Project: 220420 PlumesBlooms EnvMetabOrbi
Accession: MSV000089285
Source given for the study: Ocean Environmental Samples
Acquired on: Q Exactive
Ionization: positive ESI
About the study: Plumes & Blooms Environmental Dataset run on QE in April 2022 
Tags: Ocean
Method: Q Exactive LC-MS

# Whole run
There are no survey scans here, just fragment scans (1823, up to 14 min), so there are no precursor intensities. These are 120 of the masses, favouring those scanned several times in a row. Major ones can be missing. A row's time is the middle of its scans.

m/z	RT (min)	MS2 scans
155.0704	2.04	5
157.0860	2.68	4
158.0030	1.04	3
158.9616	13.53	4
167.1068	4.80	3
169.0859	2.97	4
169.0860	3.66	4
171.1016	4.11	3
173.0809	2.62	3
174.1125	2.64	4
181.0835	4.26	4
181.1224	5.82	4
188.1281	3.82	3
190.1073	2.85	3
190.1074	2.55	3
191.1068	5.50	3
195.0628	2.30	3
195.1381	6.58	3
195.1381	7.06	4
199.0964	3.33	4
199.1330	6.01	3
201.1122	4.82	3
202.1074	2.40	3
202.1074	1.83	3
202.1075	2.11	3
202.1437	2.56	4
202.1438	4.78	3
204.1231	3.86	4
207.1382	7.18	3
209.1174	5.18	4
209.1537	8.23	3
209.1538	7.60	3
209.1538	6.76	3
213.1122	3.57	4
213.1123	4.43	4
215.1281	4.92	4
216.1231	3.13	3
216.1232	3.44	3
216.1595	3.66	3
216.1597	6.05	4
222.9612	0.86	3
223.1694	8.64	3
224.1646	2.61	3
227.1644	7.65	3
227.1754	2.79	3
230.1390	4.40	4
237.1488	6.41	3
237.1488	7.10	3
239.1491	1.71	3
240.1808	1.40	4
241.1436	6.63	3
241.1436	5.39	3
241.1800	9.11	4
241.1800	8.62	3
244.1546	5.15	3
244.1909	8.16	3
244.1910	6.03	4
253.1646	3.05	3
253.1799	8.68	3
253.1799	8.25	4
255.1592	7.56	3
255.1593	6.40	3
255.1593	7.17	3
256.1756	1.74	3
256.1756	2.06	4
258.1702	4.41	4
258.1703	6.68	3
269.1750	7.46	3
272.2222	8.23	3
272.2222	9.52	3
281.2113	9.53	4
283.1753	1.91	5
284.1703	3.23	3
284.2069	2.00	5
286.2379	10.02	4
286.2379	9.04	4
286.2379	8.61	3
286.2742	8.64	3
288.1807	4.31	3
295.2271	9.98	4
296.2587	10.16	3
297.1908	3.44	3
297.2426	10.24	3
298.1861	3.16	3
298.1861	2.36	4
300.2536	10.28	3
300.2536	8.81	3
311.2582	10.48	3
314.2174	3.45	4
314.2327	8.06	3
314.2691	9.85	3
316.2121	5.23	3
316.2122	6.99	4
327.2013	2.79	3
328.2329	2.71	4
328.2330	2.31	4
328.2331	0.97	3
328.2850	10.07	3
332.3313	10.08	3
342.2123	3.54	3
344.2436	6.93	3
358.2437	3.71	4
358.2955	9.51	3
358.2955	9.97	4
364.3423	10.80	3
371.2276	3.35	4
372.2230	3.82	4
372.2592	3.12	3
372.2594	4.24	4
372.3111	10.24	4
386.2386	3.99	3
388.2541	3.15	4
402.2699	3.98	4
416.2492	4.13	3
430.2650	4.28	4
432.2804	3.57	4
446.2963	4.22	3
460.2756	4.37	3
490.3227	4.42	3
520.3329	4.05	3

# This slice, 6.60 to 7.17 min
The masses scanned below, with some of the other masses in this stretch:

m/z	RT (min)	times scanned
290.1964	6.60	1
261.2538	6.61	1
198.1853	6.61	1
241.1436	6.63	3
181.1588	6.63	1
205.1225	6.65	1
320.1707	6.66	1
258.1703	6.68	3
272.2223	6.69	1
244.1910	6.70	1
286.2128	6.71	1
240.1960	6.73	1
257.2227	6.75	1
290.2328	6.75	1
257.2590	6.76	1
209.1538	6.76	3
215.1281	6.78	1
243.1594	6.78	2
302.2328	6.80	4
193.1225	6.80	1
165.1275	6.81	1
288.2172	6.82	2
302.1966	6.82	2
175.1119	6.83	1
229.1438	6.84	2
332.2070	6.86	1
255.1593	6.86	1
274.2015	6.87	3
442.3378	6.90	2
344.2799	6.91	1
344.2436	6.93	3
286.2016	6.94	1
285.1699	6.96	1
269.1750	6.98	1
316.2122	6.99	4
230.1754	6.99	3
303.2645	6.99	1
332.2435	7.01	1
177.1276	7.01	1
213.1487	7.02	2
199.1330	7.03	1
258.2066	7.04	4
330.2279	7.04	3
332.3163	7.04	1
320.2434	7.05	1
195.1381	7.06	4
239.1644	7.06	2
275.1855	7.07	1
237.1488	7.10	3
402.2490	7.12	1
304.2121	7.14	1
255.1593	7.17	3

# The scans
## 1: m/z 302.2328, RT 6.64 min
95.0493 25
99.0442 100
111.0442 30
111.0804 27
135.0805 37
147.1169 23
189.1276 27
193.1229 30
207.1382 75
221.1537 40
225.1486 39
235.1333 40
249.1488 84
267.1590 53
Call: Ion formula probably C16H32NO4+. A better scan would help confirm this.
Peak formulas, by exact mass: 95.0493 C6H7O+ | 99.0442 C5H7O2+ | 111.0442 C6H7O2+ | 111.0804 C7H11O+ | 135.0805 C9H11O+ | 147.1169 C11H15+ | 189.1276 C13H17O+ | 207.1382 C13H19O2+ | 221.1537 C14H21O2+ | 225.1486 C13H21O3+

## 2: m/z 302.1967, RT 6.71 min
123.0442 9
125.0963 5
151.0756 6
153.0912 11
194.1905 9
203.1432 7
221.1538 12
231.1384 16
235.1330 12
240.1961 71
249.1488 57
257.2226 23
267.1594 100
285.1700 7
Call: Composition C15H28NO5+; not identified further.
Peak formulas, by exact mass: 123.0442 C7H7O2+ | 125.0963 C8H13O+ | 151.0756 C9H11O2+ | 153.0912 C9H13O2+ | 194.1905 C13H24N+ | 203.1432 C14H19O+ | 221.1538 C14H21O2+ | 231.1384 C15H19O2+ | 235.1330 C14H19O3+ | 240.1961 C14H26NO2+ (CH2O3 lost) | 249.1488 C15H21O3+ (2 H2O + NH3 lost) | 267.1594 C15H23O4+ (H2O + NH3 lost) | 285.1700 C15H25O5+ (NH3 lost)

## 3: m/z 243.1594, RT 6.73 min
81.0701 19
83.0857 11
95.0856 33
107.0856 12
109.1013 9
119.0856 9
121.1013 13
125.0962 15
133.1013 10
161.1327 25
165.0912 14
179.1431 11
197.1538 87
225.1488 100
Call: C13H23O4+; most likely C13H22O4 as [M+H]+. No structure assigned.
Peak formulas, by exact mass: 81.0701 C6H9+ | 83.0857 C6H11+ | 95.0856 C7H11+ | 107.0856 C8H11+ | 109.1013 C8H13+ | 119.0856 C9H11+ | 125.0962 C8H13O+ | 161.1327 C12H17+ | 165.0912 C10H13O2+ | 179.1431 C12H19O+ (CH2O2 + H2O lost) | 197.1538 C12H21O2+ (CH2O2 lost) | 225.1488 C13H21O3+ (H2O lost)

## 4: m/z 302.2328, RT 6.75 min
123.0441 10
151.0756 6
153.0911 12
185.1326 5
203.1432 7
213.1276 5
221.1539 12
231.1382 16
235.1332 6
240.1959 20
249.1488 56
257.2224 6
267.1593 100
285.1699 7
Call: Ion formula probably C16H32NO4+. Some main peaks are unassigned, so the spectrum may be mixed.

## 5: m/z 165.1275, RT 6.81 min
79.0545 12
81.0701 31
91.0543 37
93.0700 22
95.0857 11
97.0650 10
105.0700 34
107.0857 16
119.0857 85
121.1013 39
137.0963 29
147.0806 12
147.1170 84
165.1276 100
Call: Composition C11H17O+; not identified further. Likely class: Organooxygen compounds. May be an in-source fragment.
Peak formulas, by exact mass: 79.0545 C6H7+ (C5H10O lost) | 81.0701 C6H9+ (C5H8O lost) | 91.0543 C7H7+ (C4H10O lost) | 93.0700 C7H9+ (C4H8O lost) | 95.0857 C7H11+ (C4H6O lost) | 97.0650 C6H9O+ (C5H8 lost) | 105.0700 C8H9+ (C3H8O lost) | 107.0857 C8H11+ (C3H6O lost) | 119.0857 C9H11+ (C2H6O lost) | 137.0963 C9H13O+ (C2H4 lost) | 147.1170 C11H15+ (H2O lost) | 165.1276 C11H17O+ (precursor)

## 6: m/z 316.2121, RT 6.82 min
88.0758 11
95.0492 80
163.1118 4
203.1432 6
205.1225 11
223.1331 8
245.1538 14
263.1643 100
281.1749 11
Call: Composition C16H30NO5+; not identified further.
Peak formulas, by exact mass: 95.0492 C6H7O+ | 203.1432 C14H19O+ | 205.1225 C13H17O2+ | 223.1331 C13H19O3+ | 245.1538 C16H21O2+ | 263.1643 C16H23O3+ (2 H2O + NH3 lost) | 281.1749 C16H25O4+ (H2O + NH3 lost)

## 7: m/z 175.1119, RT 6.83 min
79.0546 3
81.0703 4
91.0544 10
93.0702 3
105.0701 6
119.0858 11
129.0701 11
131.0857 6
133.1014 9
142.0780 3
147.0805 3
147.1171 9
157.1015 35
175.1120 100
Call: Composition C12H15O+; not identified further. May be an in-source fragment.
Peak formulas, by exact mass: 79.0546 C6H7+ (C6H8O lost) | 81.0703 C6H9+ (C6H6O lost) | 91.0544 C7H7+ (C5H8O lost) | 93.0702 C7H9+ (C5H6O lost) | 105.0701 C8H9+ (C4H6O lost) | 119.0858 C9H11+ (C3H4O lost) | 129.0701 C10H9+ (C2H6O lost) | 131.0857 C10H11+ (C2H4O lost) | 147.0805 C10H11O+ (C2H4 lost) | 147.1171 C11H15+ (CO lost) | 157.1015 C12H13+ (H2O lost) | 175.1120 C12H15O+ (precursor)

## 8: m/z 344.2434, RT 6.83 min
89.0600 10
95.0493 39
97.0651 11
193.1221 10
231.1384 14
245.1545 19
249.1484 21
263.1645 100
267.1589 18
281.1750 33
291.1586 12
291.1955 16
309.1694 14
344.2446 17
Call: Ion formula probably C18H34NO5+.
Peak formulas, by exact mass: 95.0493 C6H7O+ | 97.0651 C6H9O+ | 231.1384 C15H19O2+ | 245.1545 C16H21O2+ | 249.1484 C15H21O3+ | 263.1645 C16H23O3+ | 267.1589 C15H23O4+ | 281.1750 C16H25O4+ | 291.1955 C18H27O3+ (2 H2O + NH3 lost) | 344.2446 C18H34NO5+ (precursor)

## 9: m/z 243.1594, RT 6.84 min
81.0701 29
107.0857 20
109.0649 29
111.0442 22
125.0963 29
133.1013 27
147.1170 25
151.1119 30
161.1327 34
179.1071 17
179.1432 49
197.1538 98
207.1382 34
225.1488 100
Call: C13H23O4+; most likely C13H22O4 as [M+H]+. No structure assigned.
Peak formulas, by exact mass: 81.0701 C6H9+ | 107.0857 C8H11+ | 109.0649 C7H9O+ | 111.0442 C6H7O2+ | 125.0963 C8H13O+ | 147.1170 C11H15+ | 151.1119 C10H15O+ (C3H8O3 lost) | 161.1327 C12H17+ | 179.1071 C11H15O2+ | 179.1432 C12H19O+ (CH2O2 + H2O lost) | 197.1538 C12H21O2+ (CH2O2 lost) | 207.1382 C13H19O2+ (2 H2O lost) | 225.1488 C13H21O3+ (H2O lost)

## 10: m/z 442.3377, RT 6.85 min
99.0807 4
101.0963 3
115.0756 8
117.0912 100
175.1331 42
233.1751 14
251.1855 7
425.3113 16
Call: [M+NH4]+ of C21H44O8, probably PPG (7), CC(O)COC(C)COC(C)COC(C)COC(C)COC(C)COC(C)CO. Likely class: Organooxygen compounds.
Possible structures for C21H44O8 [M+NH4]+ (probability): 76% PPG (7), CC(O)COC(C)COC(C)COC(C)COC(C)COC(C)COC(C)CO | 4% CC(O)COCC(C)OCC(C)OCC(C)OCC(C)OCC(C)OCC(C)O | 20% something else
Peak formulas, by exact mass: 115.0756 C6H11O2+ | 117.0912 C6H13O2+ | 175.1331 C9H19O3+ | 233.1751 C12H25O4+ | 251.1855 C12H27O5+ | 425.3113 C21H45O8+ (NH3 lost)

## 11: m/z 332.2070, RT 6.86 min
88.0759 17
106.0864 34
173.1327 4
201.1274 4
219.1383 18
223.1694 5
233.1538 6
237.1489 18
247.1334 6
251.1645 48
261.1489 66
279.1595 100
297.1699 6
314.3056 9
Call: Composition C16H30NO6+; not identified further.
Peak formulas, by exact mass: 173.1327 C13H17+ | 219.1383 C14H19O2+ | 223.1694 C14H23O2+ | 233.1538 C15H21O2+ | 237.1489 C14H21O3+ | 247.1334 C15H19O3+ | 251.1645 C15H23O3+ | 261.1489 C16H21O3+ | 279.1595 C16H23O4+ (2 H2O + NH3 lost) | 297.1699 C16H25O5+ (H2O + NH3 lost)

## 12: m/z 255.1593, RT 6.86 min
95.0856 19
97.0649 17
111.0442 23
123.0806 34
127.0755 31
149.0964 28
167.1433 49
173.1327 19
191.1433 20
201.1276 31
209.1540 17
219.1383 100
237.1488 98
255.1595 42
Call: C14H23O4+; most likely C14H22O4 as [M+H]+. No structure assigned.
Peak formulas, by exact mass: 95.0856 C7H11+ | 97.0649 C6H9O+ | 111.0442 C6H7O2+ | 123.0806 C8H11O+ | 127.0755 C7H11O2+ | 149.0964 C10H13O+ | 167.1433 C11H19O+ (C3H4O3 lost) | 173.1327 C13H17+ | 191.1433 C13H19O+ (CH2O2 + H2O lost) | 201.1276 C14H17O+ (3 H2O lost) | 209.1540 C13H21O2+ (CH2O2 lost) | 219.1383 C14H19O2+ (2 H2O lost) | 237.1488 C14H21O3+ (H2O lost) | 255.1595 C14H23O4+ (precursor)

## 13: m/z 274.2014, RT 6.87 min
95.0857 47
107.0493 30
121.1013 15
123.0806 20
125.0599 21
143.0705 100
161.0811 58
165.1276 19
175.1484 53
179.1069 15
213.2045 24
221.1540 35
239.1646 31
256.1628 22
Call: C14H28NO4+; most likely C14H24O4 as [M+NH4]+. No structure assigned.
Peak formulas, by exact mass: 95.0857 C7H11+ | 107.0493 C7H7O+ | 123.0806 C8H11O+ | 125.0599 C7H9O2+ | 143.0705 C7H11O3+ | 161.0811 C7H13O4+ | 165.1276 C11H17O+ | 175.1484 C13H19+ | 179.1069 C11H15O2+ | 221.1540 C14H21O2+ (2 H2O + NH3 lost) | 239.1646 C14H23O3+ (H2O + NH3 lost)

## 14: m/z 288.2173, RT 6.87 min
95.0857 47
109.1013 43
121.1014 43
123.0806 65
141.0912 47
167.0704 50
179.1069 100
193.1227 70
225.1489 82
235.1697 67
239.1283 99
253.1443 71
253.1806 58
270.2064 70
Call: Ion formula probably C15H30NO4+.
Peak formulas, by exact mass: 95.0857 C7H11+ | 109.1013 C8H13+ | 123.0806 C8H11O+ | 141.0912 C8H13O2+ | 193.1227 C12H17O2+ | 225.1489 C13H21O3+ | 235.1697 C15H23O2+ (2 H2O + NH3 lost) | 253.1806 C15H25O3+ (H2O + NH3 lost) | 270.2064 C15H28NO3+ (H2O lost)

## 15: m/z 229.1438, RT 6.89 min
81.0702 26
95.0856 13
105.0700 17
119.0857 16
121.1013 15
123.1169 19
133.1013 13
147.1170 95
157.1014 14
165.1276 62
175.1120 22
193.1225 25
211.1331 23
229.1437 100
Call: [M+H]+ of C12H20O4. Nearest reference: FA 12:2;O2; the fit is partial. (fatty acid).
Peak formulas, by exact mass: 81.0702 C6H9+ | 95.0856 C7H11+ | 105.0700 C8H9+ | 119.0857 C9H11+ | 123.1169 C9H15+ | 147.1170 C11H15+ | 157.1014 C12H13+ | 165.1276 C11H17O+ (CH2O2 + H2O lost) | 175.1120 C12H15O+ (3 H2O lost) | 193.1225 C12H17O2+ (2 H2O lost) | 229.1437 C12H21O4+ (precursor)

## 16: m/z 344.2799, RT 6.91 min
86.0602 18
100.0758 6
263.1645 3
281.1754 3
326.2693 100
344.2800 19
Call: Composition C19H38NO4+; not identified further.
Peak formulas, by exact mass: 86.0602 C4H8NO+ | 100.0758 C5H10NO+ | 326.2693 C19H36NO3+ (H2O lost) | 344.2800 C19H38NO4+ (precursor)

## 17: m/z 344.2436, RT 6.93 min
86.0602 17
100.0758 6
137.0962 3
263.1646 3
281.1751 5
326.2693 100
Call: Composition C18H34NO5+; not identified further. A better scan would help confirm this. Some main peaks are unassigned, so the spectrum may be mixed.

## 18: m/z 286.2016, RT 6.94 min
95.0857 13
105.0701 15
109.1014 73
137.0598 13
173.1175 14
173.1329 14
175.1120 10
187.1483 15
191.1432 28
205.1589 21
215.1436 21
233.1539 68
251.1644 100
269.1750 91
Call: C15H28NO4+; most likely C15H24O4 as [M+NH4]+. No structure assigned. Likely class: Prenol lipids.
Peak formulas, by exact mass: 95.0857 C7H11+ | 105.0701 C8H9+ | 109.1014 C8H13+ | 137.0598 C8H9O2+ | 173.1175 C9H17O3+ | 173.1329 C13H17+ | 175.1120 C12H15O+ | 187.1483 C14H19+ | 191.1432 C13H19O+ | 205.1589 C14H21O+ | 215.1436 C15H19O+ | 233.1539 C15H21O2+ (2 H2O + NH3 lost) | 251.1644 C15H23O3+ (H2O + NH3 lost) | 269.1750 C15H25O4+ (NH3 lost)

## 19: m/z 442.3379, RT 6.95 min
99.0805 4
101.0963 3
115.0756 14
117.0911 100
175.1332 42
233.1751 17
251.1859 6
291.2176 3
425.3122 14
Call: [M+NH4]+ of C21H44O8, probably PPG (7), CC(O)COC(C)COC(C)COC(C)COC(C)COC(C)COC(C)CO. Likely class: Organooxygen compounds.
Possible structures for C21H44O8 [M+NH4]+ (probability): 76% PPG (7), CC(O)COC(C)COC(C)COC(C)COC(C)COC(C)COC(C)CO | 4% CC(O)COCC(C)OCC(C)OCC(C)OCC(C)OCC(C)OCC(C)O | 20% something else
Peak formulas, by exact mass: 115.0756 C6H11O2+ | 117.0911 C6H13O2+ | 175.1332 C9H19O3+ | 233.1751 C12H25O4+ | 251.1859 C12H27O5+ | 425.3122 C21H45O8+ (NH3 lost)

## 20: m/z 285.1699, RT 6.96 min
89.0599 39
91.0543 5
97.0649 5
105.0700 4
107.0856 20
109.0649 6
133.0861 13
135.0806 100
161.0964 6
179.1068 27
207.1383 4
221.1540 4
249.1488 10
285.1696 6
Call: Composition C15H25O5+; not identified further.
Peak formulas, by exact mass: 89.0599 C4H9O2+ | 91.0543 C7H7+ | 97.0649 C6H9O+ | 105.0700 C8H9+ | 107.0856 C8H11+ | 109.0649 C7H9O+ | 135.0806 C9H11O+ | 179.1068 C11H15O2+ | 221.1540 C14H21O2+ (CH2O2 + H2O lost) | 249.1488 C15H21O3+ (2 H2O lost) | 285.1696 C15H25O5+ (precursor)

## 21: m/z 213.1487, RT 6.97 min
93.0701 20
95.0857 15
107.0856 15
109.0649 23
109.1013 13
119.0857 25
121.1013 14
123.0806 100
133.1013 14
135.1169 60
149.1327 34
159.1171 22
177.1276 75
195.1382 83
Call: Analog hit: Loliolide | CC1(C)CC(O)CC2(C)OC(=O)C=C12 | [M+H]+ | delta +16.0313 | +CH4. Ion C12H21O3+, neutral C12H20O3. The scaffold is a hypothesis.
Peak formulas, by exact mass: 93.0701 C7H9+ | 95.0857 C7H11+ | 107.0856 C8H11+ | 109.0649 C7H9O+ | 109.1013 C8H13+ | 119.0857 C9H11+ | 123.0806 C8H11O+ (C4H10O2 lost) | 135.1169 C10H15+ (C2H6O3 lost) | 149.1327 C11H17+ (CH2O2 + H2O lost) | 159.1171 C12H15+ (3 H2O lost) | 177.1276 C12H17O+ (2 H2O lost) | 195.1382 C12H19O2+ (H2O lost)

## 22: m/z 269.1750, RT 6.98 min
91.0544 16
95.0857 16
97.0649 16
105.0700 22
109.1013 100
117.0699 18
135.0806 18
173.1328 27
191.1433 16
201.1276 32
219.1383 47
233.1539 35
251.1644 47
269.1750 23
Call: Composition C15H25O4+; not identified further.
Peak formulas, by exact mass: 91.0544 C7H7+ | 95.0857 C7H11+ | 97.0649 C6H9O+ | 105.0700 C8H9+ | 109.1013 C8H13+ | 117.0699 C9H9+ | 135.0806 C9H11O+ | 173.1328 C13H17+ | 191.1433 C13H19O+ (C2H6O3 lost) | 201.1276 C14H17O+ | 219.1383 C14H19O2+ | 233.1539 C15H21O2+ (2 H2O lost) | 251.1644 C15H23O3+ (H2O lost) | 269.1750 C15H25O4+ (precursor)

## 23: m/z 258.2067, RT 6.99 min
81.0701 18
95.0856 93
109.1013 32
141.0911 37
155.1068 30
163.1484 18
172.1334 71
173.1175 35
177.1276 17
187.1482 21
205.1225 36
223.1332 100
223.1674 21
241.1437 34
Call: Composition C14H28NO3+; not identified further. A better scan would help confirm this.
Peak formulas, by exact mass: 81.0701 C6H9+ | 95.0856 C7H11+ | 109.1013 C8H13+ | 141.0911 C8H13O2+ | 155.1068 C9H15O2+ | 163.1484 C12H19+ | 172.1334 C9H18NO2+ (C5H10O lost) | 173.1175 C9H17O3+ (C5H11N lost) | 177.1276 C12H17O+ | 187.1482 C14H19+

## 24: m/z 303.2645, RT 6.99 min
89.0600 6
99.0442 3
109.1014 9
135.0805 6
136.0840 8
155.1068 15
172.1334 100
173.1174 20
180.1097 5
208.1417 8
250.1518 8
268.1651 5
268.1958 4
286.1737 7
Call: Low-mass fragments fit 173.1174 C9H17O3+, 172.1334 C9H18NO2+, 109.1014 C8H13+, 89.0600 C4H9O2+. Formula candidates: C16H35N2O3+, score 0.41.

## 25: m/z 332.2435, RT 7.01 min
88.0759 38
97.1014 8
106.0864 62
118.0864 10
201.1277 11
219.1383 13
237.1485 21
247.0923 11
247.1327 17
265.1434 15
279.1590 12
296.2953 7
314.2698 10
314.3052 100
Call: Ion formula probably C17H34NO5+.

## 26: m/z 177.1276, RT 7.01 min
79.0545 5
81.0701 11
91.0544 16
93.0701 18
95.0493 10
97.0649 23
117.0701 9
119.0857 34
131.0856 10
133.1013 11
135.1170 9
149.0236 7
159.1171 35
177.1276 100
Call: Elutes with scan 21, and the two masses fit one molecule, C12H20O3, as [M+H]+ there and [M+H-2H2O]+ here. So this ion is probably C12H17O+.
Peak formulas, by exact mass: 79.0545 C6H7+ (C6H10O lost) | 81.0701 C6H9+ (C6H8O lost) | 91.0544 C7H7+ (C5H10O lost) | 93.0701 C7H9+ (C5H8O lost) | 95.0493 C6H7O+ (C6H10 lost) | 97.0649 C6H9O+ (C6H8 lost) | 117.0701 C9H9+ (C3H8O lost) | 119.0857 C9H11+ (C3H6O lost) | 131.0856 C10H11+ (C2H6O lost) | 135.1170 C10H15+ (C2H2O lost) | 159.1171 C12H15+ (H2O lost) | 177.1276 C12H17O+ (precursor)

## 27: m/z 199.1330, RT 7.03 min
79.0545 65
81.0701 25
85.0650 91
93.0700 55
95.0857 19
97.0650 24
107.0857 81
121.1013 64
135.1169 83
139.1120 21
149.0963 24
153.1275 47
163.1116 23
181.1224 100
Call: C11H19O3+; most likely C11H18O3 as [M+H]+. No structure assigned.
Peak formulas, by exact mass: 79.0545 C6H7+ | 81.0701 C6H9+ | 85.0650 C5H9O+ | 93.0700 C7H9+ | 95.0857 C7H11+ | 97.0650 C6H9O+ | 107.0857 C8H11+ (C3H8O3 lost) | 135.1169 C10H15+ (CH2O2 + H2O lost) | 139.1120 C9H15O+ (C2H4O2 lost) | 149.0963 C10H13O+ | 153.1275 C10H17O+ (CH2O2 lost) | 163.1116 C11H15O+ (2 H2O lost) | 181.1224 C11H17O2+ (H2O lost)

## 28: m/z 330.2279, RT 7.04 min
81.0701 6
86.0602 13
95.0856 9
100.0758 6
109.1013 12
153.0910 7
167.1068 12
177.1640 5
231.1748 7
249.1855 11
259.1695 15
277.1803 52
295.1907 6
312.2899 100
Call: Ion formula probably C17H32NO5+. A better scan would help confirm this.
Peak formulas, by exact mass: 81.0701 C6H9+ | 86.0602 C4H8NO+ | 95.0856 C7H11+ | 100.0758 C5H10NO+ | 109.1013 C8H13+ | 153.0910 C9H13O2+ | 167.1068 C10H15O2+ | 177.1640 C13H21+ | 231.1748 C16H23O+ | 249.1855 C16H25O2+ | 259.1695 C17H23O2+ | 277.1803 C17H25O3+ (2 H2O + NH3 lost) | 295.1907 C17H27O4+ (H2O + NH3 lost)

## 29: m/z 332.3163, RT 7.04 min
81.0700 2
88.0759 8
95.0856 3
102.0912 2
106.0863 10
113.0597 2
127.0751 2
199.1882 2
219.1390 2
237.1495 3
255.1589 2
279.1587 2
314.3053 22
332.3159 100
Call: Ion formula probably C19H42NO3+.
Peak formulas, by exact mass: 81.0700 C6H9+ | 88.0759 C4H10NO+ | 95.0856 C7H11+ | 102.0912 C5H12NO+ | 106.0863 C4H12NO2+ | 113.0597 C6H9O2+ | 127.0751 C7H11O2+ | 314.3053 C19H40NO2+ (H2O lost) | 332.3159 C19H42NO3+ (precursor)

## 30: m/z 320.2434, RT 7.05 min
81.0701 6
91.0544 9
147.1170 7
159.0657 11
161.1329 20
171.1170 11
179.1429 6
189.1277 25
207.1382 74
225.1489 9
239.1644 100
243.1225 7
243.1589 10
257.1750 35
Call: C16H34NO5+; most likely C16H30O5 as [M+NH4]+. No structure assigned.
Peak formulas, by exact mass: 81.0701 C6H9+ | 91.0544 C7H7+ | 147.1170 C11H15+ | 159.0657 C7H11O4+ | 161.1329 C12H17+ | 171.1170 C13H15+ | 189.1277 C13H17O+ | 207.1382 C13H19O2+ | 225.1489 C13H21O3+ | 239.1644 C14H23O3+ | 243.1589 C13H23O4+ | 257.1750 C14H25O4+

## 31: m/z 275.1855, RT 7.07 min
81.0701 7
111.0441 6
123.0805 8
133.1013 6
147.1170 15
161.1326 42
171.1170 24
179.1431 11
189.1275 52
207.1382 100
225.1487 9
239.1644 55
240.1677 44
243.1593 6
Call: C14H27O5+; most likely C14H26O5 as [M+H]+. No structure assigned.
Peak formulas, by exact mass: 81.0701 C6H9+ | 111.0441 C6H7O2+ | 123.0805 C8H11O+ | 147.1170 C11H15+ | 161.1326 C12H17+ | 171.1170 C13H15+ | 179.1431 C12H19O+ | 189.1275 C13H17O+ | 207.1382 C13H19O2+ | 225.1487 C13H21O3+ | 239.1644 C14H23O3+ (2 H2O lost) | 243.1593 C13H23O4+ (CH4O lost)

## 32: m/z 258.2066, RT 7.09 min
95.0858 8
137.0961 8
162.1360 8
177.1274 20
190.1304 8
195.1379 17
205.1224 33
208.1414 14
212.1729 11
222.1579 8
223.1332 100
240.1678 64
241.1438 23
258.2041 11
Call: Composition C14H28NO3+; not identified further. Some main peaks are unassigned, so the spectrum may be mixed.

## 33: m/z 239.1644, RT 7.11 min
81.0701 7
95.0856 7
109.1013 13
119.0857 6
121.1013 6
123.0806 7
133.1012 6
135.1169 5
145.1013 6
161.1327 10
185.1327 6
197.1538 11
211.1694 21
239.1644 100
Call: Composition C14H23O3+; not identified further.
Peak formulas, by exact mass: 81.0701 C6H9+ | 95.0856 C7H11+ | 109.1013 C8H13+ | 119.0857 C9H11+ | 123.0806 C8H11O+ | 135.1169 C10H15+ | 145.1013 C11H13+ | 161.1327 C12H17+ (C2H6O3 lost) | 185.1327 C14H17+ (3 H2O lost) | 197.1538 C12H21O2+ (C2H2O lost) | 211.1694 C13H23O2+ (CO lost) | 239.1644 C14H23O3+ (precursor)

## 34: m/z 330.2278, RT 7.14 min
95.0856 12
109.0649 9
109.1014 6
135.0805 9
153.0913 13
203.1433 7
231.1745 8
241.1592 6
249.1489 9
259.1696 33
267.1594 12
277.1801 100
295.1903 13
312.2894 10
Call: C17H32NO5+; most likely C17H28O5 as [M+NH4]+. No structure assigned.
Peak formulas, by exact mass: 95.0856 C7H11+ | 109.0649 C7H9O+ | 109.1014 C8H13+ | 135.0805 C9H11O+ | 153.0913 C9H13O2+ | 203.1433 C14H19O+ | 231.1745 C16H23O+ | 241.1592 C17H21O+ | 249.1489 C15H21O3+ | 259.1696 C17H23O2+ | 267.1594 C15H23O4+ | 277.1801 C17H25O3+ (2 H2O + NH3 lost) | 295.1903 C17H27O4+ (H2O + NH3 lost)

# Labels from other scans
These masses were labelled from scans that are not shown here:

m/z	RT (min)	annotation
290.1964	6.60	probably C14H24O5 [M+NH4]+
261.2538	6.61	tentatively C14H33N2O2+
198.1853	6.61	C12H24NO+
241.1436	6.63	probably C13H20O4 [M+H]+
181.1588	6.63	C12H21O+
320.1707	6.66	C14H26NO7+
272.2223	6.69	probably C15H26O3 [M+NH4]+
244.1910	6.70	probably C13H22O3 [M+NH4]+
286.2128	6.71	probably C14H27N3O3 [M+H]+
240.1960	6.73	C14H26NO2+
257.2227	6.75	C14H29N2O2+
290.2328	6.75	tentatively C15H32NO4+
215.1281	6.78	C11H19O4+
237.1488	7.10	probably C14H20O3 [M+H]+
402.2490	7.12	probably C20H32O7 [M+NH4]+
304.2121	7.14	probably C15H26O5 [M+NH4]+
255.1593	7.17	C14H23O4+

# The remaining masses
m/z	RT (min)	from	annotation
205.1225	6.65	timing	probably [M+H-2H2O]+ of the molecule that gives 241.1436 (C13H20O4)
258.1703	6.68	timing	probably [M+NH4]+ of the molecule that gives 241.1436 (C13H20O4)
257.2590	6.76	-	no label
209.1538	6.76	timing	probably [M+H-H2O]+ of the molecule that gives 244.1910 (C13H22O3)
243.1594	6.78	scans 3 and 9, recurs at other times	probably C13H22O4 [M+H]+ (perhaps background, or a peak's tail)
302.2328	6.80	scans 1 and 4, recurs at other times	tentatively C16H32NO4+ (perhaps background, or a peak's tail)
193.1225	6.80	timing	probably [M+H-2H2O]+ of the molecule that gives 229.1438 (tentatively FA 12:2;O2 or an isomer)
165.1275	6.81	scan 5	C11H17O+
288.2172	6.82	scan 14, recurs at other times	tentatively C15H30NO4+ (perhaps background, or a peak's tail)
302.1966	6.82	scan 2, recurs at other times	C15H28NO5+ (perhaps background, or a peak's tail)
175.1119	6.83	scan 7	C12H15O+
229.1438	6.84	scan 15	tentatively FA 12:2;O2 or an isomer, C12H20O4 [M+H]+
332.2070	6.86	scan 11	C16H30NO6+
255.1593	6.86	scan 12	probably C14H22O4 [M+H]+
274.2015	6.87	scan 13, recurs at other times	probably C14H24O4 [M+NH4]+ (perhaps background, or a peak's tail)
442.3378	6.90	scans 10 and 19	likely PPG (7), C21H44O8 [M+NH4]+, usually a lab contaminant
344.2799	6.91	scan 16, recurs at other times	C19H38NO4+ (perhaps background, or a peak's tail)
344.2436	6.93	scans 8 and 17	tentatively C18H34NO5+
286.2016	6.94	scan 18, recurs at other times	probably C15H24O4 [M+NH4]+ (perhaps background, or a peak's tail)
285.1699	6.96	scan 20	C15H25O5+
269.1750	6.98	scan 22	C15H25O4+
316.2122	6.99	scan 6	C16H30NO5+
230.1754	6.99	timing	probably [M+NH4]+ of the molecule that gives 213.1487 (C12H20O3)
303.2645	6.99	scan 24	no label
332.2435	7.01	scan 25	tentatively C17H34NO5+
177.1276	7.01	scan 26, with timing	probably [M+H-2H2O]+ of the molecule that gives 213.1487 (C12H20O3)
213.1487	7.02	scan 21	probably C12H20O3 [M+H]+
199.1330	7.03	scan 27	probably C11H18O3 [M+H]+
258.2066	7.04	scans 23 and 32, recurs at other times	probably C14H28NO3+ (perhaps background, or a peak's tail)
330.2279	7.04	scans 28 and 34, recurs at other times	probably C17H28O5 [M+NH4]+ (perhaps background, or a peak's tail)
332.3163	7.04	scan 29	tentatively C19H42NO3+
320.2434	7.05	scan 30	probably C16H30O5 [M+NH4]+
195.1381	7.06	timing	probably [M+H-H2O]+ of the molecule that gives 213.1487 (C12H20O3)
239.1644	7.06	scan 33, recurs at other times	C14H23O3+ (perhaps background, or a peak's tail)
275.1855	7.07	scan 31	probably C14H26O5 [M+H]+

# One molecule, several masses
- At 6.63 min, 3 masses probably come from one molecule, C13H20O4: 241.1436 [M+H]+, 258.1703 [M+NH4]+ and 205.1225 [M+H-2H2O]+.
- At 6.70 min, 2 masses probably come from one molecule, C13H22O3: 244.1910 [M+NH4]+ and 209.1538 [M+H-H2O]+.
- At 6.84 min, 2 masses probably come from one molecule, tentatively FA 12:2;O2 or an isomer (C12H20O4): 229.1438 [M+H]+ and 193.1225 [M+H-2H2O]+.
- At 7.02 min, 4 masses probably come from one molecule, C12H20O3: 213.1487 [M+H]+, 230.1754 [M+NH4]+, 195.1381 [M+H-H2O]+ and 177.1276 [M+H-2H2O]+.